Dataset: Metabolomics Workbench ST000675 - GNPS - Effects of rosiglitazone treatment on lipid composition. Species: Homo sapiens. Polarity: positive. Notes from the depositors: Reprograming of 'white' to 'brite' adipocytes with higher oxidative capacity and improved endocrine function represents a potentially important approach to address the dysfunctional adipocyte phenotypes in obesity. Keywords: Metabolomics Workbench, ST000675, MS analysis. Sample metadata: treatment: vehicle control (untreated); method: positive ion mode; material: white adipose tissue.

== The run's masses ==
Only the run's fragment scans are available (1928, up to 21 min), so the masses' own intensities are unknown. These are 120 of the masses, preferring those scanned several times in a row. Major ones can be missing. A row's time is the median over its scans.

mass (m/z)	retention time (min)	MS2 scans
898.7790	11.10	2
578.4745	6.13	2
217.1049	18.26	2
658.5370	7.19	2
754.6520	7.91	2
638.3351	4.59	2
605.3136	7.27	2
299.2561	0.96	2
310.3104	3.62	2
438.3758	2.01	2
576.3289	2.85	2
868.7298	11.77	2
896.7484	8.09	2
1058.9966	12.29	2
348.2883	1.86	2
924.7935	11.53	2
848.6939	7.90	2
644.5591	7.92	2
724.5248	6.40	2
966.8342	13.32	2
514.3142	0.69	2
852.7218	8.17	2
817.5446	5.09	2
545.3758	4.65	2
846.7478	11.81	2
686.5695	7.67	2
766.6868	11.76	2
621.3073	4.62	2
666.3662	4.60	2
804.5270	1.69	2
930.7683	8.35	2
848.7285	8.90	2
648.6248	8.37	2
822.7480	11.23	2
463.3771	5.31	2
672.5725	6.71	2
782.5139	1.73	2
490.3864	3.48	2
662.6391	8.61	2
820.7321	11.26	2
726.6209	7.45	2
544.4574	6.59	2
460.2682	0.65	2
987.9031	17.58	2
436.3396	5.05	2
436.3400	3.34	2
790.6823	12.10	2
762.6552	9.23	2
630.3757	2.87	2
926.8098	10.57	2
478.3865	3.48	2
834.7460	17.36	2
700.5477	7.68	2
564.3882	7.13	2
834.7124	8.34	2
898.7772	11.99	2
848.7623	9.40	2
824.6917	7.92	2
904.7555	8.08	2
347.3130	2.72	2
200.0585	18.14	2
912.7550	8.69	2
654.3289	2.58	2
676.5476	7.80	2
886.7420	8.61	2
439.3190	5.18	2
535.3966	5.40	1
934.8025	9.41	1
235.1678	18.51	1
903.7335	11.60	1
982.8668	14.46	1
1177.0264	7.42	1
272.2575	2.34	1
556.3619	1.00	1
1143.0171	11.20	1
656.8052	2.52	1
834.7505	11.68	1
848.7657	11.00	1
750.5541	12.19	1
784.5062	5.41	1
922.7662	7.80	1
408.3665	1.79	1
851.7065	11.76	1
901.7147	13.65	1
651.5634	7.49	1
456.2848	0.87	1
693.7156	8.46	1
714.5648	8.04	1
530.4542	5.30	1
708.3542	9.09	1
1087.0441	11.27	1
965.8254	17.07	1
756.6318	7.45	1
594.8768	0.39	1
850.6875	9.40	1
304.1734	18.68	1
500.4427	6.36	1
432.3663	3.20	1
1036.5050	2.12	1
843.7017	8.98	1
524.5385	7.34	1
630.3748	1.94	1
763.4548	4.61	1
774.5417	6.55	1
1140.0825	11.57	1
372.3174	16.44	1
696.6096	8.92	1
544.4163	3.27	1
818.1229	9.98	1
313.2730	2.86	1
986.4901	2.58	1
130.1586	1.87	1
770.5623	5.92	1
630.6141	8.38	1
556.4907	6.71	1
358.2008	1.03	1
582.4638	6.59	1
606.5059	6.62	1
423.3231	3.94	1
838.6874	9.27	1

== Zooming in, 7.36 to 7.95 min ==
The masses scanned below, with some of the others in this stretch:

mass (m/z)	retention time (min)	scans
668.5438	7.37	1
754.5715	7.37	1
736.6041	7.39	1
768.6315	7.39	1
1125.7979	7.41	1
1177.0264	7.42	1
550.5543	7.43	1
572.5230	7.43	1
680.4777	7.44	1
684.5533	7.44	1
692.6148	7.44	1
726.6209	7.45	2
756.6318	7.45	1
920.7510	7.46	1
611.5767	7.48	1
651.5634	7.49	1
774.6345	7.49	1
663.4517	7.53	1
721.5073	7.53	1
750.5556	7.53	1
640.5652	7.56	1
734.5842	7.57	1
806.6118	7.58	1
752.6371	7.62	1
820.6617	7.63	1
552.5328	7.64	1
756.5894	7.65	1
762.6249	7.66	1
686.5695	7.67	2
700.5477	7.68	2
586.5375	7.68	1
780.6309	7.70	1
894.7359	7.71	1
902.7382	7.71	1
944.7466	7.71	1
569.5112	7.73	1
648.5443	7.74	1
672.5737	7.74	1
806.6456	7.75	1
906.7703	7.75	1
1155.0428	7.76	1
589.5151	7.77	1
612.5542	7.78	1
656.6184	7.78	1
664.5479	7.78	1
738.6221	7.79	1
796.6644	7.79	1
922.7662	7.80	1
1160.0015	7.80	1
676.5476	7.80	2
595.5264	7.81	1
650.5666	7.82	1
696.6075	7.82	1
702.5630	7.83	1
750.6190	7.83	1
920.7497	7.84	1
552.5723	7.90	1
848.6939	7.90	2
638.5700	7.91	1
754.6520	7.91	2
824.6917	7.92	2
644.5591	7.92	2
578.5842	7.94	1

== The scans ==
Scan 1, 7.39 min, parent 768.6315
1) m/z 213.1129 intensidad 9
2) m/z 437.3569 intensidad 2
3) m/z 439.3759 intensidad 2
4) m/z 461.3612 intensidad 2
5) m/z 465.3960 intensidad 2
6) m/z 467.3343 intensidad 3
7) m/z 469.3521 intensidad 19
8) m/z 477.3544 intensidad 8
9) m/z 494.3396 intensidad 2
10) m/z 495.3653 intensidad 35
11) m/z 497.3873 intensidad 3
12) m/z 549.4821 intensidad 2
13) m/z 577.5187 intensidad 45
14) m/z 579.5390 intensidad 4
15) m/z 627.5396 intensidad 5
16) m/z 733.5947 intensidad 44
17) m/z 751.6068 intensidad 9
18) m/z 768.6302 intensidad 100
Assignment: Ion formula probably C45H86NO8+.
Peak formulas, by exact mass: 213.1129 C11H17O4+ | 439.3759 C27H51O4+ | 467.3343 C27H47O6+ | 469.3521 C27H49O6+ | 495.3653 C29H51O6+ | 497.3873 C29H53O6+ | 577.5187 C37H69O4+ | 579.5390 C37H71O4+ | 733.5947 C45H81O7+ (loss of H2O + NH3) | 751.6068 C45H83O8+ (loss of NH3) | 768.6302 C45H86NO8+ (precursor)

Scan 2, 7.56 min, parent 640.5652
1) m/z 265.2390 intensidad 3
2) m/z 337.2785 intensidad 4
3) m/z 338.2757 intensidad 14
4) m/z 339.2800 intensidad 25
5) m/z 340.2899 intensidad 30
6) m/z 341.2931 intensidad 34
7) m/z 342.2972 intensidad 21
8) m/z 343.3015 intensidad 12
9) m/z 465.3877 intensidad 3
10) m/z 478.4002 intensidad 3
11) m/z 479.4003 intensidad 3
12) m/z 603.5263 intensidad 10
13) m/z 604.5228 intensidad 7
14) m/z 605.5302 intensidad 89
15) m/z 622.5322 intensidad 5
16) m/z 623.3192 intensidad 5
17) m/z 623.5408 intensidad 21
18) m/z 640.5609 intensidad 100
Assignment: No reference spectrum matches. No formula scored well. Precursor loses NH3 to 623.5408, H2O + NH3 to 605.5302.

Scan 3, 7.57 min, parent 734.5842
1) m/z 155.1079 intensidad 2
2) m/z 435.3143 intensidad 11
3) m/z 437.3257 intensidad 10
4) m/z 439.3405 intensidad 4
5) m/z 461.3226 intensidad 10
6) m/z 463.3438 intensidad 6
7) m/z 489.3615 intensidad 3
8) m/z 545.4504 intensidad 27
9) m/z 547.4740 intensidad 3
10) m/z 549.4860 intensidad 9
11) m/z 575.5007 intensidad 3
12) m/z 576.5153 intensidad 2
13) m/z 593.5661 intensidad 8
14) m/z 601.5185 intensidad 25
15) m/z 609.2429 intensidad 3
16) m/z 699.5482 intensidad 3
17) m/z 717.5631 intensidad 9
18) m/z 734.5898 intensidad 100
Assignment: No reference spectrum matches. No formula scored well. Precursor loses NH3 to 717.5631. By mass alone: 155.1079 C9H15O2+.

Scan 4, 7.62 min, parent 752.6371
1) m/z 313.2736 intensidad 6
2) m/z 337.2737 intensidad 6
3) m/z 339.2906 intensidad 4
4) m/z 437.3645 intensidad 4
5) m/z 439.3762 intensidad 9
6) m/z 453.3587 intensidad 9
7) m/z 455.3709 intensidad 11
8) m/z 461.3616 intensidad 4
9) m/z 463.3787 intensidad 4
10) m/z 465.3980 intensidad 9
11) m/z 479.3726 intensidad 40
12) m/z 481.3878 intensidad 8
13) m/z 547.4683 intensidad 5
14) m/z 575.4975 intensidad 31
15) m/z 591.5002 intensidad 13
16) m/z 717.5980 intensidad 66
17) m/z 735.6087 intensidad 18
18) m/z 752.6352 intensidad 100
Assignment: The ion is C45H86NO7+.

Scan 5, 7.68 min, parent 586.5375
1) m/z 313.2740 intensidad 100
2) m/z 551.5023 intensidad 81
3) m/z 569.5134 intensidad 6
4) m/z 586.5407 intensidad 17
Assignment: Level 3: DG 16:0_16:0 | C35H68O5 | [M+NH4]+. The spectrum gives chain length, not branching or attachment site.
Peak formulas, by exact mass: 313.2740 C19H37O3+ | 551.5023 C35H67O4+ (loss of H2O + NH3) | 569.5134 C35H69O5+ (loss of NH3) | 586.5407 C35H72NO5+ (precursor)

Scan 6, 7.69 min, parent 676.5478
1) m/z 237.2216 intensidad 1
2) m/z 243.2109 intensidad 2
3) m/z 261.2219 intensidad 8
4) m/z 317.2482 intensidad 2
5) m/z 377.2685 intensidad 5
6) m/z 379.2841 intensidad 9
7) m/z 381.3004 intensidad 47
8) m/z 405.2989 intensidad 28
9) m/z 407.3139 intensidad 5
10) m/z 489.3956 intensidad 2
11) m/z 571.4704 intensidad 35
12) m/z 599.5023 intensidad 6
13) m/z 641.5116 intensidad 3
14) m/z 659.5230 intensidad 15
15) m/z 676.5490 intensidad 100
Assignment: Likely formula C41H70O6 ([M+NH4]+, ion C41H74NO6+).
Peak formulas, by exact mass: 243.2109 C18H27+ | 261.2219 C18H29O+ | 377.2685 C23H37O4+ | 379.2841 C23H39O4+ | 381.3004 C23H41O4+ | 405.2989 C25H41O4+ | 407.3139 C25H43O4+ | 489.3956 C31H53O4+ | 571.4704 C37H63O4+ | 599.5023 C39H67O4+ (loss of C2H7NO2) | 641.5116 C41H69O5+ (loss of H2O + NH3) | 659.5230 C41H71O6+ (loss of NH3) | 676.5490 C41H74NO6+ (precursor)

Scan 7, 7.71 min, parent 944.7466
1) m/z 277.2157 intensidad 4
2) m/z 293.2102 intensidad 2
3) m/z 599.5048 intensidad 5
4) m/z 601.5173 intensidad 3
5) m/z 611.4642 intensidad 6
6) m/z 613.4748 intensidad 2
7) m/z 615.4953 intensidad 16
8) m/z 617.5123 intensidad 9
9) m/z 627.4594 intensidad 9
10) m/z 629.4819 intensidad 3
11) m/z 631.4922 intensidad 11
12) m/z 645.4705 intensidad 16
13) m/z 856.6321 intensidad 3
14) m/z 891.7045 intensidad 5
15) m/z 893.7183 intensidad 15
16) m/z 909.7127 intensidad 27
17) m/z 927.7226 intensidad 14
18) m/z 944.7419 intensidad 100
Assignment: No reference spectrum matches. No formula scored well. Precursor loses NH3 to 927.7226, H2O + NH3 to 909.7127.

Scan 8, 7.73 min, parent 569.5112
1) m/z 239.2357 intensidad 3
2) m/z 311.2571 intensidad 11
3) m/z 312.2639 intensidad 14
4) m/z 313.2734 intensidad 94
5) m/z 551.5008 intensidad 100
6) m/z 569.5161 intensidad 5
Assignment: Elutes with scan 5, and together they fit one molecule, C35H68O5, as [M+NH4]+ there and [M+H]+ here. So this ion is probably C35H69O5+.
Peak formulas, by exact mass: 311.2571 C19H35O3+ | 313.2734 C19H37O3+ | 551.5008 C35H67O4+ (loss of H2O) | 569.5161 C35H69O5+ (precursor)

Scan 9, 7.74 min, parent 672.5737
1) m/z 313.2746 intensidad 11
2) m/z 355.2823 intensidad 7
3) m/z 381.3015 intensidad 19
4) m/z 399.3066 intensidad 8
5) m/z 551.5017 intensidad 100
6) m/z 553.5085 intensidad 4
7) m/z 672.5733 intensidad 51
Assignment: Ion formula probably C39H78NO7+.
Peak formulas, by exact mass: 313.2746 C19H37O3+ | 355.2823 C21H39O4+ | 551.5017 C35H67O4+ | 672.5733 C39H78NO7+ (precursor)

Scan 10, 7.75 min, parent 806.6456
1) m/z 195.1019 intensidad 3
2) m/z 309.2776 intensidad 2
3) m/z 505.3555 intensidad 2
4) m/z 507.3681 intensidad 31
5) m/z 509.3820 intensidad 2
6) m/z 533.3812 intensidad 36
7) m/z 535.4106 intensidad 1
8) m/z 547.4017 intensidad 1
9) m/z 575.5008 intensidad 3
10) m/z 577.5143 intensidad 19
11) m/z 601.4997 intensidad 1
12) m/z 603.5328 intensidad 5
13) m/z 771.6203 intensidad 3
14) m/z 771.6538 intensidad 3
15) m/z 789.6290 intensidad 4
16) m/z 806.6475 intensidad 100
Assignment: Ion formula probably C48H88NO8+.
Peak formulas, by exact mass: 195.1019 C11H15O3+ | 309.2776 C20H37O2+ | 505.3555 C30H49O6+ | 507.3681 C30H51O6+ | 509.3820 C30H53O6+ | 533.3812 C32H53O6+ | 575.5008 C37H67O4+ | 603.5328 C39H71O4+ | 789.6290 C48H85O8+ (loss of NH3) | 806.6475 C48H88NO8+ (precursor)

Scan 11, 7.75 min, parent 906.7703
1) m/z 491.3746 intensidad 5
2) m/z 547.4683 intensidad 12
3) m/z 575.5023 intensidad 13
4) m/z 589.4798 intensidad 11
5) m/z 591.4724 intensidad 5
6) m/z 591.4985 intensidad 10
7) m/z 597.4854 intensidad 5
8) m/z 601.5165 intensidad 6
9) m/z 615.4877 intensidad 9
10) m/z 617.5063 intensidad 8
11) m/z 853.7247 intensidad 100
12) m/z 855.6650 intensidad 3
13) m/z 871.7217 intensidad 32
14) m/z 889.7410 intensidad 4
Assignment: Ion formula probably C55H104NO8+.
Peak formulas, by exact mass: 491.3746 C30H51O5+ | 575.5023 C37H67O4+ | 589.4798 C37H65O5+ | 591.4985 C37H67O5+ | 601.5165 C39H69O4+ | 615.4877 C35H67O8+ | 853.7247 C55H97O6+ (loss of 2 H2O + NH3)

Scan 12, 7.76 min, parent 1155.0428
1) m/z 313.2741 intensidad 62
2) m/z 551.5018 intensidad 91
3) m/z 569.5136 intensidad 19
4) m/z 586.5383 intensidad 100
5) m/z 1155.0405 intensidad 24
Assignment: Elutes with scan 5, and the two masses fit one molecule, C35H68O5, as [M+NH4]+ there and [2M+NH4]+ here. That would make the ion C70H140NO10+.

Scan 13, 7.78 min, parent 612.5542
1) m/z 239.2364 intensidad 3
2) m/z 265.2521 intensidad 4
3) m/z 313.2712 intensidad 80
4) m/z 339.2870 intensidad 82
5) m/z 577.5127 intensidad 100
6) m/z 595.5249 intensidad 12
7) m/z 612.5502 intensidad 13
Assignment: Ion formula probably C37H74NO5+. Another ion of the same compound would help confirm this.

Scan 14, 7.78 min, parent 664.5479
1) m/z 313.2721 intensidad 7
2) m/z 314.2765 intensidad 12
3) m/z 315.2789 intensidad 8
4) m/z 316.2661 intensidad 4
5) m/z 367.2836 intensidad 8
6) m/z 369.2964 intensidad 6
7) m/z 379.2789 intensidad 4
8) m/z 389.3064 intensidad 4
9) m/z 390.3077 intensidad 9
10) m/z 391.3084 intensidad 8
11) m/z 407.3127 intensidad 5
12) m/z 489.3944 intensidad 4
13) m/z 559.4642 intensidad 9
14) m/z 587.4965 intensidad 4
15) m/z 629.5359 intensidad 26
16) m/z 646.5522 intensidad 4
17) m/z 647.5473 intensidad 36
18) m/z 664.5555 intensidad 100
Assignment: The ion is best explained as C40H74NO6+.
Peak formulas, by exact mass: 313.2721 C19H37O3+ | 367.2836 C22H39O4+ | 389.3064 C25H41O3+ | 489.3944 C31H53O4+ | 629.5359 C40H71NO4+• | 647.5473 C40H73NO5+• | 664.5555 C40H74NO6+ (precursor)

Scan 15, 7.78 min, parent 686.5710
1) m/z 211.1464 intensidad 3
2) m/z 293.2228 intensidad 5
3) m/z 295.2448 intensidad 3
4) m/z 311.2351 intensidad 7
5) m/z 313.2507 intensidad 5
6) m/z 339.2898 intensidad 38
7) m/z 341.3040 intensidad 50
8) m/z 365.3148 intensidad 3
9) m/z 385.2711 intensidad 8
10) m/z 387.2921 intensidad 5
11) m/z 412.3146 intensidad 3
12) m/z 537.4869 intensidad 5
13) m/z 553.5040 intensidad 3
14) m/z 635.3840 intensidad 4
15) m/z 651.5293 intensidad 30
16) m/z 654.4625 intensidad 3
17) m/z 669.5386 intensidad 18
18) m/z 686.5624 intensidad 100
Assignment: diacylglycerol; DG 40:6; C43H72O5; [M+NH4]+.
Peak formulas, by exact mass: 339.2898 C21H39O3+ | 341.3040 C21H41O3+ | 387.2921 C25H39O3+ | 537.4869 C34H65O4+

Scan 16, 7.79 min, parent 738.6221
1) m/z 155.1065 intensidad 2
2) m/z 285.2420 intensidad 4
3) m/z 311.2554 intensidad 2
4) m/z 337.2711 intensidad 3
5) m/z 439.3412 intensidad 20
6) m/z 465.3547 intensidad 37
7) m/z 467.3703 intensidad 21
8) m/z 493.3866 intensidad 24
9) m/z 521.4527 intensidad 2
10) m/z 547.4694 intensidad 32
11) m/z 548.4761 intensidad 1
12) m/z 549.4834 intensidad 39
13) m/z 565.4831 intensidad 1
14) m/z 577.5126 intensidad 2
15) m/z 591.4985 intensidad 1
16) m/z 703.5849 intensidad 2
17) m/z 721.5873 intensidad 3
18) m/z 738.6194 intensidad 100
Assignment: Ion formula probably C44H84NO7+.
Peak formulas, by exact mass: 285.2420 C17H33O3+ | 439.3412 C26H47O5+ | 465.3547 C28H49O5+ | 493.3866 C30H53O5+ | 547.4694 C35H63O4+ | 703.5849 C44H79O6+ (loss of H2O + NH3) | 738.6194 C44H84NO7+ (precursor)

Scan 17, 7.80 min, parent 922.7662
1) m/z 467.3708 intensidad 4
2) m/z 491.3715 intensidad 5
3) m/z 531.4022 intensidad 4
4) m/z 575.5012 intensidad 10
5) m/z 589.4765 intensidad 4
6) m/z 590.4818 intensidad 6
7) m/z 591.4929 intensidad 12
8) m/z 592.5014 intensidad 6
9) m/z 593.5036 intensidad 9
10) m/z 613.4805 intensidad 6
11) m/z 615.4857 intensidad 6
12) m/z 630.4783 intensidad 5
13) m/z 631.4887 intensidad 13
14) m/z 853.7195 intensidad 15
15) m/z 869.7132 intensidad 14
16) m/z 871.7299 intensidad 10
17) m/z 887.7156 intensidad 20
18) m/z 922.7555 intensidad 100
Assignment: Ion formula probably C55H104NO9+.

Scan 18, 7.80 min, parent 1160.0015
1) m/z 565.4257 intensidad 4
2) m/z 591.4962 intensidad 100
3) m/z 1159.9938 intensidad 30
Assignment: Ion formula probably C70H136NaO10+. Another ion of the same compound would help confirm this.

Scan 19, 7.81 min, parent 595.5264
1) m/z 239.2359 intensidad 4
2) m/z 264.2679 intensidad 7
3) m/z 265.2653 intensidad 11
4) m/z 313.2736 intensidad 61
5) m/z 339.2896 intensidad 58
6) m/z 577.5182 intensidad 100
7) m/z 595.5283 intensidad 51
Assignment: Ion formula probably C37H71O5+.
Peak formulas, by exact mass: 313.2736 C19H37O3+ | 339.2896 C21H39O3+ | 577.5182 C37H69O4+ (loss of H2O) | 595.5283 C37H71O5+ (precursor)

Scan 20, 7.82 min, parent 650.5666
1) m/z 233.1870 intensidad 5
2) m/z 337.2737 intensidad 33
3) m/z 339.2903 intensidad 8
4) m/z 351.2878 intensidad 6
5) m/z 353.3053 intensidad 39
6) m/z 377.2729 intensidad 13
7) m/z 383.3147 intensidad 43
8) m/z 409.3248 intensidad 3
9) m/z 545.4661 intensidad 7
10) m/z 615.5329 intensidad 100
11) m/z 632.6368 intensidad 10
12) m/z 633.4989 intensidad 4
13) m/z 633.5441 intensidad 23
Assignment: [M+NH4]+ of DG 18:2_19:1, C40H72O5 (rule-based lipid annotation).
Peak formulas, by exact mass: 337.2737 C21H37O3+ | 339.2903 C21H39O3+ | 351.2878 C22H39O3+ | 353.3053 C22H41O3+ | 383.3147 C23H43O4+ | 615.5329 C40H71O4+ (loss of H2O + NH3) | 633.5441 C40H73O5+ (loss of NH3)

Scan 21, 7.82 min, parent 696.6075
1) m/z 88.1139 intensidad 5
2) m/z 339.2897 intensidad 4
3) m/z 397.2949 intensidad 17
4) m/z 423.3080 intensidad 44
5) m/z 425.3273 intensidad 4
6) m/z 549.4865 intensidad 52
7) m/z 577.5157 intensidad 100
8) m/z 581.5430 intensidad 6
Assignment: Likely formula C42H78O6 ([M+NH4]+, ion C42H82NO6+).
Peak formulas, by exact mass: 397.2949 C23H41O5+ | 549.4865 C35H65O4+ | 577.5157 C37H69O4+

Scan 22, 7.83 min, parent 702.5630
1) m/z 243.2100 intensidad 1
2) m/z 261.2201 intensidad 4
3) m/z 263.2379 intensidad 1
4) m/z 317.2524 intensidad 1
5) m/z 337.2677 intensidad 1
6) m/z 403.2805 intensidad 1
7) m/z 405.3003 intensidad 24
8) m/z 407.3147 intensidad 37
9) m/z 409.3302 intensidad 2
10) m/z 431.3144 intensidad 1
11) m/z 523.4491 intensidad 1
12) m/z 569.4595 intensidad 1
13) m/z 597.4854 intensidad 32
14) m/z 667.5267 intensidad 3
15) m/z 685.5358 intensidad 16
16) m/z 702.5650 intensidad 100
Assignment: Likely formula C43H72O6 ([M+NH4]+, ion C43H76NO6+).
Peak formulas, by exact mass: 261.2201 C18H29O+ | 405.3003 C25H41O4+ | 407.3147 C25H43O4+ | 409.3302 C25H45O4+ | 597.4854 C39H65O4+ | 667.5267 C43H71O5+ (loss of H2O + NH3) | 702.5650 C43H76NO6+ (precursor)

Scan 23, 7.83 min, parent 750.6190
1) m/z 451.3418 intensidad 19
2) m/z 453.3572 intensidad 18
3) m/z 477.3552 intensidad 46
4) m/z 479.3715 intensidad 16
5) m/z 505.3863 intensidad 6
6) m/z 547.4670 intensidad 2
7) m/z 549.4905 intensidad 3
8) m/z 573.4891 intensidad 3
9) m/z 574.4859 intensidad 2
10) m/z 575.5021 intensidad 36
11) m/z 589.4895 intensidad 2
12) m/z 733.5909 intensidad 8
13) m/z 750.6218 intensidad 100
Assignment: Ion formula probably C45H84NO7+.
Peak formulas, by exact mass: 451.3418 C27H47O5+ | 453.3572 C27H49O5+ | 477.3552 C29H49O5+ | 479.3715 C29H51O5+ | 505.3863 C31H53O5+ | 549.4905 C35H65O4+ | 573.4891 C37H65O4+ | 575.5021 C37H67O4+ | 750.6218 C45H84NO7+ (precursor)

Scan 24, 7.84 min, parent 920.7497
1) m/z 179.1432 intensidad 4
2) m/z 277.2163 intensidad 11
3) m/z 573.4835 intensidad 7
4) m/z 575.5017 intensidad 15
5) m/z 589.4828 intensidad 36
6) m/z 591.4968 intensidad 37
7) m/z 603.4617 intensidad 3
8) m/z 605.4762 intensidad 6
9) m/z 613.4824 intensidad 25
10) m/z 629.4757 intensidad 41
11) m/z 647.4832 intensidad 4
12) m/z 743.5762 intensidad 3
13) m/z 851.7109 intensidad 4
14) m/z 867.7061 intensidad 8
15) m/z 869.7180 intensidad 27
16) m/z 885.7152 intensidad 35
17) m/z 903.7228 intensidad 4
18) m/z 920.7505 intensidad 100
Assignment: Ion formula probably C55H102NO9+. Class: Glycerolipids.
Peak formulas, by exact mass: 179.1432 C12H19O+ | 277.2163 C18H29O2+ | 575.5017 C37H67O4+ | 589.4828 C37H65O5+ | 591.4968 C37H67O5+ | 603.4617 C37H63O6+ | 605.4762 C37H65O6+ | 867.7061 C55H95O7+ (loss of 2 H2O + NH3) | 885.7152 C55H97O8+ (loss of H2O + NH3) | 920.7505 C55H102NO9+ (precursor)

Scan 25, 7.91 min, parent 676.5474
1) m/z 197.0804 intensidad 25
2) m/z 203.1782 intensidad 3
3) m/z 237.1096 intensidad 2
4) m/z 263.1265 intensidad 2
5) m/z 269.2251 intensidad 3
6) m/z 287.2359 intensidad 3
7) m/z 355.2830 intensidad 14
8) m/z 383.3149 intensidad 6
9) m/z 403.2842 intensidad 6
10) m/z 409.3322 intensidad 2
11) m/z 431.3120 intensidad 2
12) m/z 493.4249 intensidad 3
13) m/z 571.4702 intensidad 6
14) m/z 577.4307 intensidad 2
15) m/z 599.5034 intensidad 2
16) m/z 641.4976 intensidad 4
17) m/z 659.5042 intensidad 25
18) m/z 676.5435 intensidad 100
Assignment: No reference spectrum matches. No formula scored well.

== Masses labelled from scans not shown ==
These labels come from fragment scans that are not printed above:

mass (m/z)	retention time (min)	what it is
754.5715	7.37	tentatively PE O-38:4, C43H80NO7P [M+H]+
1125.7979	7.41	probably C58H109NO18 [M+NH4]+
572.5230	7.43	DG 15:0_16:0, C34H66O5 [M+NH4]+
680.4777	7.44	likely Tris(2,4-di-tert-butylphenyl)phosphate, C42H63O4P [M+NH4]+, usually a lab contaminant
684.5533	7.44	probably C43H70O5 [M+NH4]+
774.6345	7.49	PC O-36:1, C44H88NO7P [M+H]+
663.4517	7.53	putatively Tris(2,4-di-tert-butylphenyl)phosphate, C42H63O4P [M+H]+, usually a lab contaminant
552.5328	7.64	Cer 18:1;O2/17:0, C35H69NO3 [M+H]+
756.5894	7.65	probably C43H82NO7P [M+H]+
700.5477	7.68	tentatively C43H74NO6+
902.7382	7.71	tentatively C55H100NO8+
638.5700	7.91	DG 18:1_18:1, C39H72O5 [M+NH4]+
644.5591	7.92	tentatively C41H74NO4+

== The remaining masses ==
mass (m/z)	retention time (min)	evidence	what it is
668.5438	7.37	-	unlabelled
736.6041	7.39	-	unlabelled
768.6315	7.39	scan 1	tentatively C45H86NO8+
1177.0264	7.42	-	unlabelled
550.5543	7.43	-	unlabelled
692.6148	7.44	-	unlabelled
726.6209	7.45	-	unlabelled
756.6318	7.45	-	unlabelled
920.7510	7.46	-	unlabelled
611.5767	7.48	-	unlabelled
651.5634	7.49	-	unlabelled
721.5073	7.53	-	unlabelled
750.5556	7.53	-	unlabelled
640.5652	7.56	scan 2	unlabelled
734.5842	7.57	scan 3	unlabelled
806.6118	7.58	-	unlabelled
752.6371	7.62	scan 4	probably C45H86NO7+
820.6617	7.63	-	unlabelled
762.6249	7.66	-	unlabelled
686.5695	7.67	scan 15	DG 40:6, C43H72O5 [M+NH4]+
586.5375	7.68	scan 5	DG 16:0_16:0, C35H68O5 [M+NH4]+
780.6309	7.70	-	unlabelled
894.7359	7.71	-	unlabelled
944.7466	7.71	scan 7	unlabelled
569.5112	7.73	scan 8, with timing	probably [M+H]+ of the molecule that gives 586.5375 (DG 16:0_16:0)
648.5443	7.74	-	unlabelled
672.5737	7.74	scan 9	tentatively C39H78NO7+
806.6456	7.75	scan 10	tentatively C48H88NO8+
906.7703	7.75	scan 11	tentatively C55H104NO8+
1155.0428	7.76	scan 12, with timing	probably [2M+NH4]+ of the molecule that gives 586.5375 (DG 16:0_16:0)
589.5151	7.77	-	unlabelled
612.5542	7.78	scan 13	tentatively C37H74NO5+
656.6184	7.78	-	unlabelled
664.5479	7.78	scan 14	C40H74NO6+
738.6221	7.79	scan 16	tentatively C44H84NO7+
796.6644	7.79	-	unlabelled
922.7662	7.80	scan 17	tentatively C55H104NO9+
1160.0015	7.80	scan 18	tentatively C70H136NaO10+
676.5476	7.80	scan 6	probably C41H70O6 [M+NH4]+
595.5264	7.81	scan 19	tentatively C37H71O5+
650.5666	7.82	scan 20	DG 18:2_19:1, C40H72O5 [M+NH4]+
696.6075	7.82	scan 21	probably C42H78O6 [M+NH4]+
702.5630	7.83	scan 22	probably C43H72O6 [M+NH4]+
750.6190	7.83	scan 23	tentatively C45H84NO7+
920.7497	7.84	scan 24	tentatively C55H102NO9+
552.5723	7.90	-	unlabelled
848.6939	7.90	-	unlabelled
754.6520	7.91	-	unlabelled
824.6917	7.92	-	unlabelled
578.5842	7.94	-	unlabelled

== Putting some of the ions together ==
- At 7.68 min, 3 masses probably come from one molecule, DG 16:0_16:0 (C35H68O5): 586.5375 [M+NH4]+, 569.5112 [M+H]+ and 1155.0428 [2M+NH4]+.